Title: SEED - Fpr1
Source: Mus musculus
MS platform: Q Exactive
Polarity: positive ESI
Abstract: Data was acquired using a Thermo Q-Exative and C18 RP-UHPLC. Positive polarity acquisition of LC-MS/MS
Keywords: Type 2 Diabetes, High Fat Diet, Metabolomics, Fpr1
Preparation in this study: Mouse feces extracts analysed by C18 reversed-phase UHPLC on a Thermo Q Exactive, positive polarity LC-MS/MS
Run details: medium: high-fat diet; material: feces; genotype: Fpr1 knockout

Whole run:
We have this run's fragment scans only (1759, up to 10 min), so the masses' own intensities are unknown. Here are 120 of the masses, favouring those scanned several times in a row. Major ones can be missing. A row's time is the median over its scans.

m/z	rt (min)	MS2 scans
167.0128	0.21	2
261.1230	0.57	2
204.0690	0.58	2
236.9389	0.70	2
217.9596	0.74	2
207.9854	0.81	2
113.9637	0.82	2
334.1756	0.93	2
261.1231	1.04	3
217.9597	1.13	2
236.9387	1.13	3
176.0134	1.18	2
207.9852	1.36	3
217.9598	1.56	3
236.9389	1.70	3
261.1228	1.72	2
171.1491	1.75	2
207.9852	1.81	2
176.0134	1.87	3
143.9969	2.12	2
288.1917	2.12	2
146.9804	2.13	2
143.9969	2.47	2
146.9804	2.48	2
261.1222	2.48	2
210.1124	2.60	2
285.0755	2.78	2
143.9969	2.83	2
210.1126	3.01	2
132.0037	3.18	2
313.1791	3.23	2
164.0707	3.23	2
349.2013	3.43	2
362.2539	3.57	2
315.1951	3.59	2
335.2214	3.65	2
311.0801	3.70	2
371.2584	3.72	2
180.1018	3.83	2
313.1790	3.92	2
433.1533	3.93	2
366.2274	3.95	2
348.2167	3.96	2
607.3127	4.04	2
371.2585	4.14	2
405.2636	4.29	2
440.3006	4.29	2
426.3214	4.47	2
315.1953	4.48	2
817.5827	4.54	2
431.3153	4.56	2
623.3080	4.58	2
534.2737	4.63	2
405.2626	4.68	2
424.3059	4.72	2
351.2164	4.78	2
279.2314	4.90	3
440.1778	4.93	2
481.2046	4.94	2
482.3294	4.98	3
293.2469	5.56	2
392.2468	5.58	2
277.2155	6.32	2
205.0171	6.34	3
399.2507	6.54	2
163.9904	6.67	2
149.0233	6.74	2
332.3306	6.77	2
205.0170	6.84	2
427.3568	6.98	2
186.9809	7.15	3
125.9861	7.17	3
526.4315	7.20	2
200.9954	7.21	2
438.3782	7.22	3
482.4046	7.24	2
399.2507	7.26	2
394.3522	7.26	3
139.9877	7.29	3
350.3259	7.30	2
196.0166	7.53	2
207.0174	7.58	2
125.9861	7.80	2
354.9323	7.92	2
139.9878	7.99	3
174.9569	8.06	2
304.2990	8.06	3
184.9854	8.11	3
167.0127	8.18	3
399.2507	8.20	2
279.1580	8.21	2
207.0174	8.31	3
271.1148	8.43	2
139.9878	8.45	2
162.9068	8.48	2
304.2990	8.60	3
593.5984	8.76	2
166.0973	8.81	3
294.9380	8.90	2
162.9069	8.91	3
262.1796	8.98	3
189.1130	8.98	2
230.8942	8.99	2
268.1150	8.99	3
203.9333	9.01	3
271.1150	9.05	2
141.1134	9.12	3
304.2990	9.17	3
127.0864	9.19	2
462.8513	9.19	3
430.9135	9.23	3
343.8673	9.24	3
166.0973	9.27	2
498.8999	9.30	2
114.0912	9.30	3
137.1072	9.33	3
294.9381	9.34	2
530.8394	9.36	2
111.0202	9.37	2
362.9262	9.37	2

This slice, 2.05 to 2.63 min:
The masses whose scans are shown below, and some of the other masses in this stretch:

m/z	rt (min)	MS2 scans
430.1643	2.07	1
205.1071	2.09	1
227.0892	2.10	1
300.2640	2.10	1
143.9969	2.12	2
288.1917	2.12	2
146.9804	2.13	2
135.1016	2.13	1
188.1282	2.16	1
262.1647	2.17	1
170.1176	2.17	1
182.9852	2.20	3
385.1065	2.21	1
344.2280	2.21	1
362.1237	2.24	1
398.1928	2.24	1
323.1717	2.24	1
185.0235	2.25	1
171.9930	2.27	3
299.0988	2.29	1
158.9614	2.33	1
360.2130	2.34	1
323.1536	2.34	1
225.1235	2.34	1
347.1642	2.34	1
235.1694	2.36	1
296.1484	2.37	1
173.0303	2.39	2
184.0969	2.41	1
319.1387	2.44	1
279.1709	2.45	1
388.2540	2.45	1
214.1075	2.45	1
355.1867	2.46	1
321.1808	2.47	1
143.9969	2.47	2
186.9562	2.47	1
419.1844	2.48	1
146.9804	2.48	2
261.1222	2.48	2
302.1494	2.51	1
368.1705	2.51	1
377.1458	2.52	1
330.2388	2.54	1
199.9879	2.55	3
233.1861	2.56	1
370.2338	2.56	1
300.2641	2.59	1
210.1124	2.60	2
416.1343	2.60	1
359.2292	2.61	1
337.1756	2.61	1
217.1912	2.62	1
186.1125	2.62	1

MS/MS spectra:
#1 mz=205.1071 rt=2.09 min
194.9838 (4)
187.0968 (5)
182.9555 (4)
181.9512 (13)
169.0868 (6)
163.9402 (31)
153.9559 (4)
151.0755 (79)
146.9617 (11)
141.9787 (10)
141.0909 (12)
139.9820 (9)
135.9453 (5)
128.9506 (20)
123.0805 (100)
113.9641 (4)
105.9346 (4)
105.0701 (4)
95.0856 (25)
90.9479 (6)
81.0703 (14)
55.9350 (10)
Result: Ion C9H17O5+, likely [M+H]+ of C9H16O5; structure open.
Ranked candidates for C9H16O5 [M+H]+: 4-hydroxynonanedioic acid, O=C(O)CCCCC(O)CCC(=O)O (0.07); 3-hydroxynonanedioic acid, O=C(O)CCCCCC(O)CC(=O)O (in silico) (0.04); something else (0.89)
Peaks: 81.0703 = C6H9+; 95.0856 = C7H11+; 105.0701 = C8H9+; 123.0805 = C8H11O+; 141.0909 = C8H13O2+; 151.0755 = C9H11O2+; 169.0868 = C9H13O3+; 187.0968 = C9H15O4+

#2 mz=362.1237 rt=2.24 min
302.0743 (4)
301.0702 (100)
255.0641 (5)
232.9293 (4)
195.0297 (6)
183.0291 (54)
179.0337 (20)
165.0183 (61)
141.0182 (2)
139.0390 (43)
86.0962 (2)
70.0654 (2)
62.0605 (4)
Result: Tentative composition C18H20NO7+. Likely class: Flavonoids.
Peaks: 62.0605 = C2H8NO+; 139.0390 = C7H7O3+; 165.0183 = C8H5O4+; 179.0337 = C9H7O4+; 183.0291 = C8H7O5+; 195.0297 = C9H7O5+; 255.0641 = C15H11O4+; 301.0702 = C16H13O6+

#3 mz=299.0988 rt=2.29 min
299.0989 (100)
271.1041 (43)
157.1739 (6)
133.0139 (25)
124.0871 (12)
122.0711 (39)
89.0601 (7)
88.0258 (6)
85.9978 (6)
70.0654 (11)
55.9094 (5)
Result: C11H15N4O6+ fits the precursor's mass; [M+H]+ of C11H14N4O6. Structure not assigned.
Peaks: 70.0654 = C4H8N+; 89.0601 = C4H9O2+; 122.0711 = C6H8N3+; 124.0871 = C6H10N3+; 271.1041 = C10H15N4O5+; 299.0989 = C11H15N4O6+ precursor

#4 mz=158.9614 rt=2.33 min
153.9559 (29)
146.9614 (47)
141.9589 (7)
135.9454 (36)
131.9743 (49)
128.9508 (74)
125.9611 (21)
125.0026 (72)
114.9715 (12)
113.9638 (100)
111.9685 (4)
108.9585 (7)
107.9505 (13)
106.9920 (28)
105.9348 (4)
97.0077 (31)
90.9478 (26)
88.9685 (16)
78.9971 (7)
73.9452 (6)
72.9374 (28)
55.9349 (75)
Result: Likely salt cluster ion.

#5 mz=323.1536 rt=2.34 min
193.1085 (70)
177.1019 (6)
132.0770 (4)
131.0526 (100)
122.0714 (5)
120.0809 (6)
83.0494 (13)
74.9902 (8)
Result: Formula candidates: C15H23N4O2S+, score 0.64. Top candidate: [M+H]+ of C15H22N4O2S. Under C15H23N4O2S+: fragments: 193.1085 C9H13N4O+, 177.1019 C10H13N2O+, 131.0526 C6H11OS+, 122.0714 C6H8N3+, 120.0809 C8H10N+, 83.0494 C5H7O+, 74.9902 C2H3OS+.

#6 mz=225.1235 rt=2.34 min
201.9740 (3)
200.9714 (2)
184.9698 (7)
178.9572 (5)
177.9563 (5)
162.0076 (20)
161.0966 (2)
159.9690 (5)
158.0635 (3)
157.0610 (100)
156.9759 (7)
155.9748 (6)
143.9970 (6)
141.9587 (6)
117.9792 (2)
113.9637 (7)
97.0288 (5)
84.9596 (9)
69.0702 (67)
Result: Ion C11H17N2O3+, likely [M+H]+ of C11H16N2O3; structure open.
Peaks: 69.0702 = C5H9+; 97.0288 = C5H5O2+; 157.0610 = C6H9N2O3+

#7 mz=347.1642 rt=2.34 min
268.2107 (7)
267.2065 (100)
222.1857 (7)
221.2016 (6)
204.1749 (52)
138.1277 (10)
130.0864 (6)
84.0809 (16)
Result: Formula candidates: C15H27N2O5S+, score 0.11. Neutral losses: SO3 to 267.2065. Low-mass fragments fit 138.1277 C9H16N+, 130.0864 C6H12NO2+, 84.0809 C5H10N+. Commonly read as 84.0809 (lysine or pipecolate immonium), though other structures fit.

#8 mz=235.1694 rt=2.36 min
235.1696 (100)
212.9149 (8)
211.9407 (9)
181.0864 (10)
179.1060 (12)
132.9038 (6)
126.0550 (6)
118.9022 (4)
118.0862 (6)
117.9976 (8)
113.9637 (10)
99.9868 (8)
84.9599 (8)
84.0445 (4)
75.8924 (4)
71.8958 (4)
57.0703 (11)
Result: Composition C15H23O2+; not identified further.

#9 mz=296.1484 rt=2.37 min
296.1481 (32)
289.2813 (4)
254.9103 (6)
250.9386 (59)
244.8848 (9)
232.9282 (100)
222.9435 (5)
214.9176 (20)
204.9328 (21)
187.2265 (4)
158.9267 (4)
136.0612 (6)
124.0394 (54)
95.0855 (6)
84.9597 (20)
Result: Low-mass fragments fit 124.0394 C6H6NO2+, 95.0855 C7H11+.

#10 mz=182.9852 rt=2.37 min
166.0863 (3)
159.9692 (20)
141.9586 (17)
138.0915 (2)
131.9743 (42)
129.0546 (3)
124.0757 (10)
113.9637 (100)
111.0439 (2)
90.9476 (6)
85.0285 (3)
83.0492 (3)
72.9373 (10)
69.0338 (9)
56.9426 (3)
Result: Likely inorganic or metal-containing ion.

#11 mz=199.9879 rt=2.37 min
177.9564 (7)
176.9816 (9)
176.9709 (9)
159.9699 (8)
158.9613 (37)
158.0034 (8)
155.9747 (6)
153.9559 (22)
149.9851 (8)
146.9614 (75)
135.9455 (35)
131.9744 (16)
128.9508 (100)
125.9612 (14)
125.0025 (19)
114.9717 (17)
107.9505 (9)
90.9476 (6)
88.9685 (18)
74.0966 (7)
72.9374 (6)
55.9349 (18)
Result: Likely inorganic or metal-containing ion.

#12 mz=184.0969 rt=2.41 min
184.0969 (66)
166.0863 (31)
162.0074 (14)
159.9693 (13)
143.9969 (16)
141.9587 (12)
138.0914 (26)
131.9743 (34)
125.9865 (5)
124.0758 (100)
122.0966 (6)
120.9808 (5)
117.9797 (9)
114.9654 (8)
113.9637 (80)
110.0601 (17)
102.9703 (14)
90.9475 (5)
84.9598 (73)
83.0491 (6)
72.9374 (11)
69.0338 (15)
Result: Composition C9H14NO3+; not identified further. A better scan would help confirm this. Some main peaks are unassigned, so the spectrum may be mixed.

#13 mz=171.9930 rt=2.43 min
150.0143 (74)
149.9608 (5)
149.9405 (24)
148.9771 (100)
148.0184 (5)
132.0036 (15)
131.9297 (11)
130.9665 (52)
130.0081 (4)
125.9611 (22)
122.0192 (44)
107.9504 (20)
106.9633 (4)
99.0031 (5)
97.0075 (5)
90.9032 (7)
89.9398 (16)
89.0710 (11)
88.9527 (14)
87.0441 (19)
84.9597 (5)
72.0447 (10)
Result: Likely inorganic or metal-containing ion.

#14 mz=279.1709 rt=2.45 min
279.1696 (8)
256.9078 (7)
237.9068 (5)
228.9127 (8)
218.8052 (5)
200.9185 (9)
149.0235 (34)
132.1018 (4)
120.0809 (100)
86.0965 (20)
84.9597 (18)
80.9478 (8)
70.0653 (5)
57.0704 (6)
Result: Ion C15H23N2O3+, likely [M+H]+ of C15H22N2O3; structure open. Likely class: Carboxylic acids and derivatives.
Peaks: 57.0704 = C4H9+; 70.0653 = C4H8N+; 86.0965 = C5H12N+; 120.0809 = C8H10N+; 132.1018 = C6H14NO2+; 149.0235 = C8H5O3+; 279.1696 = C15H23N2O3+ precursor

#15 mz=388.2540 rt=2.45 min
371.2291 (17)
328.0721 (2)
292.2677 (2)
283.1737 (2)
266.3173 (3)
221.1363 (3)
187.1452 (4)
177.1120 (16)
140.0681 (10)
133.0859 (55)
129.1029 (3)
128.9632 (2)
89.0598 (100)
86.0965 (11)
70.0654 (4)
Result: [M+NH4]+ of C16H34O9, probably Octaethylene glycol, OCCOCCOCCOCCOCCOCCOCCOCCO. Likely class: Organooxygen compounds.
Ranked candidates for C16H34O9 [M+NH4]+: Octaethylene glycol, OCCOCCOCCOCCOCCOCCOCCOCCO (0.89); something else (0.11)
Peaks: 89.0598 = C4H9O2+; 133.0859 = C6H13O3+; 177.1120 = C8H17O4+; 371.2291 = C16H35O9+

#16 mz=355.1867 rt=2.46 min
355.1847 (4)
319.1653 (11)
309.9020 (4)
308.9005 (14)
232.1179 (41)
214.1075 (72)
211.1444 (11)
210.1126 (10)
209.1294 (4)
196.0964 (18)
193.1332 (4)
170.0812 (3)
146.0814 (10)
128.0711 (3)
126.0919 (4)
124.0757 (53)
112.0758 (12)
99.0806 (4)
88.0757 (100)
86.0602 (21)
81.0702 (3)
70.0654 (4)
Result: Formula candidates: C17H27N2O6+, score 0.56. Under C17H27N2O6+: assigned product ions: 319.1653 C17H23N2O4+, 232.1179 C10H18NO5+, 214.1075 C10H16NO4+, 211.1444 C11H19N2O2+, 210.1126 C11H16NO3+, 209.1294 C11H17N2O2+, 196.0964 C10H14NO3+, 146.0814 C6H12NO3+, 124.0757 C7H10NO+, 112.0758 C6H10NO+, 99.0806 C6H11O+, 88.0757 C4H10NO+, 86.0602 C4H8NO+, 70.0654 C4H8N+. Neutral losses: 2 H2O to 319.1653.

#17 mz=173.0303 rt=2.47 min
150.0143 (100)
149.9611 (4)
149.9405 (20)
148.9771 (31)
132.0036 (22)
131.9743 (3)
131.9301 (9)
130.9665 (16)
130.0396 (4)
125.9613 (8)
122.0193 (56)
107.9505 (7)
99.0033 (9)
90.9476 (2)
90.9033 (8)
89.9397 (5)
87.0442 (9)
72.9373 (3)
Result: Likely inorganic or metal-containing ion. A better scan would help confirm this.

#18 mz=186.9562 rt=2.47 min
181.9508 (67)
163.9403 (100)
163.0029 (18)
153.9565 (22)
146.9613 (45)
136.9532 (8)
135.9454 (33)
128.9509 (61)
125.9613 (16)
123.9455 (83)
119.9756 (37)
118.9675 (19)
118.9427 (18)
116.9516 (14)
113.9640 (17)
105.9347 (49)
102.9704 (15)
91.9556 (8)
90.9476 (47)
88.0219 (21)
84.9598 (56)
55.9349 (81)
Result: Likely inorganic or metal-containing ion.

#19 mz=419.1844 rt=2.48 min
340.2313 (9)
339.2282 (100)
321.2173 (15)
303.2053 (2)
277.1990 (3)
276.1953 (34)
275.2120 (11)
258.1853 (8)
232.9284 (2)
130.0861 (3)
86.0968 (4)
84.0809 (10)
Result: Formula candidates: C18H31N2O7S+, score 0.40. Neutral losses: SO3 to 339.2282. Low-mass fragments fit 84.0809 C5H10N+.

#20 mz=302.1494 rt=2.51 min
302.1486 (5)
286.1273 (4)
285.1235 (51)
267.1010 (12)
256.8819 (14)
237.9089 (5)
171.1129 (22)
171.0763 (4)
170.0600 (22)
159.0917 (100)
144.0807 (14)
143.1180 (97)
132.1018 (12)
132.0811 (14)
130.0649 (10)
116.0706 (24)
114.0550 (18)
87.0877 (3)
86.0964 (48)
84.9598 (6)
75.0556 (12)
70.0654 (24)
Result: Likely trp-pro, NC(Cc1c[nH]c2ccccc12)C(=O)N1CCCC1C(=O)O or a close isomer (C16H19N3O3, [M+H]+). Likely class: Carboxylic acids and derivatives.
Peaks: 70.0654 = C4H8N+; 75.0556 = C2H7N2O+; 86.0964 = C5H12N+; 114.0550 = C5H8NO2+; 116.0706 = C5H10NO2+; 130.0649 = C9H8N+; 132.0811 = C9H10N+; 132.1018 = C6H14NO2+; 143.1180 = C7H15N2O+; 144.0807 = C10H10N+; 159.0917 = C10H11N2+; 170.0600 = C11H8NO+; 171.1129 = C8H15N2O2+; 285.1235 = C16H17N2O3+; 302.1486 = C16H20N3O3+ precursor

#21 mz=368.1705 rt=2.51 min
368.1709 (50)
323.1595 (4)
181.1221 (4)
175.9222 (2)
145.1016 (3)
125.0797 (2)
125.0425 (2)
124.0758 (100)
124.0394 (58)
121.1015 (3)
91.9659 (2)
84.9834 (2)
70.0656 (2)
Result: Tentative composition C18H26NO7+. This ion alone may not settle the call.
Peaks: 124.0394 = C6H6NO2+; 124.0758 = C7H10NO+; 181.1221 = C11H17O2+; 368.1709 = C18H26NO7+ precursor

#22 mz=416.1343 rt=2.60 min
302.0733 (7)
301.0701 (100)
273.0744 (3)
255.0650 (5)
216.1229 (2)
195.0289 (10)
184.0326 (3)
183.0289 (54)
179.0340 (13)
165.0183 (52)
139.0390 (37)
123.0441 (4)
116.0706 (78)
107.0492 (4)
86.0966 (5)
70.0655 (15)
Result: Ion C21H22NO8+, likely [M+H]+ of C21H21NO8; structure open. Likely class: Flavonoids.
Peaks: 70.0655 = C4H8N+; 86.0966 = C5H12N+; 107.0492 = C7H7O+; 116.0706 = C5H10NO2+; 139.0390 = C7H7O3+; 165.0183 = C8H5O4+; 179.0340 = C9H7O4+; 183.0289 = C8H7O5+; 195.0289 = C9H7O5+; 255.0650 = C15H11O4+; 301.0701 = C16H13O6+

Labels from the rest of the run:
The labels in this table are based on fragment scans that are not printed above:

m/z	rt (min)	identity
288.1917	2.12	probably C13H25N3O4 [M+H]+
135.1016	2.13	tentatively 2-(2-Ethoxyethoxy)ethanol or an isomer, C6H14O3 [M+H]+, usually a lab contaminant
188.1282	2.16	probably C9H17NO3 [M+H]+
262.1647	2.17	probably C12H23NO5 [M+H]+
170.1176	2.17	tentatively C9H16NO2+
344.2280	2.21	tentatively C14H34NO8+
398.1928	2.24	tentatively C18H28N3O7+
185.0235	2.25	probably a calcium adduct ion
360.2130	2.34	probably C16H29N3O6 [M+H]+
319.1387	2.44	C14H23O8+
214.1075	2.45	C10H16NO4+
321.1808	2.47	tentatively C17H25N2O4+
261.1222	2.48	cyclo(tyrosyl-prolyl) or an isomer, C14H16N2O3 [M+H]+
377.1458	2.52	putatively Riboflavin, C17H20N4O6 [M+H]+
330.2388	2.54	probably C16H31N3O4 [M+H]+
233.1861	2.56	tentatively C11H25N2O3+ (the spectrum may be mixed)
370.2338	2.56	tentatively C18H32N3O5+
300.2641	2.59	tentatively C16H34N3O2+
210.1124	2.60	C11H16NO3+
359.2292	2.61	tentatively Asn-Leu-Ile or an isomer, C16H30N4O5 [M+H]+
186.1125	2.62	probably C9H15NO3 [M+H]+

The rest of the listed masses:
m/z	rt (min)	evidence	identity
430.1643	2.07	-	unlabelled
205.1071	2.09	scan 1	probably C9H16O5 [M+H]+
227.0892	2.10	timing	probably [M+Na]+ of the molecule that gives 205.1071 (C9H16O5)
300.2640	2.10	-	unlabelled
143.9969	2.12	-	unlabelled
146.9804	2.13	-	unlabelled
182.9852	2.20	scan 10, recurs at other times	probably an inorganic or metal-containing ion (perhaps background, or a peak's tail)
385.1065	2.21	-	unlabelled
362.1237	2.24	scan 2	tentatively C18H20NO7+
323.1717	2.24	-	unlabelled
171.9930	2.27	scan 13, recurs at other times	probably an inorganic or metal-containing ion (perhaps background, or a peak's tail)
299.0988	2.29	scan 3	probably C11H14N4O6 [M+H]+
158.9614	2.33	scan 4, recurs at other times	probably a salt cluster ion (perhaps background, or a peak's tail)
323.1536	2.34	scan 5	unlabelled
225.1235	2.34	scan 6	probably C11H16N2O3 [M+H]+
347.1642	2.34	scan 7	unlabelled
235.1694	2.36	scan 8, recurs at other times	probably C15H23O2+ (perhaps background, or a peak's tail)
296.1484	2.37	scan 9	unlabelled
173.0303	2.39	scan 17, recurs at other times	probably an inorganic or metal-containing ion (perhaps background, or a peak's tail)
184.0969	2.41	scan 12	probably C9H14NO3+ (the spectrum may be mixed)
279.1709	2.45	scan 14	probably C15H22N2O3 [M+H]+
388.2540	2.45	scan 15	likely Octaethylene glycol, C16H34O9 [M+NH4]+, usually a lab contaminant
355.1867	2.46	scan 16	unlabelled
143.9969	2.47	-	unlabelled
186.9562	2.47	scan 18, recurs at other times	probably an inorganic or metal-containing ion (perhaps background, or a peak's tail)
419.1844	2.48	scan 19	unlabelled
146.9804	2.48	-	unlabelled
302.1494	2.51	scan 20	likely trp-pro or an isomer, C16H19N3O3 [M+H]+
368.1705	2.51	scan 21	tentatively C18H26NO7+
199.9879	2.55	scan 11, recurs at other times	probably an inorganic or metal-containing ion (perhaps background, or a peak's tail)
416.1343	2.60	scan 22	probably C21H21NO8 [M+H]+
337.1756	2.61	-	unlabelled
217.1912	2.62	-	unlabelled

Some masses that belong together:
- At 2.09 min, 2 masses probably come from one molecule, C9H16O5: 205.1071 [M+H]+ and 227.0892 [M+Na]+.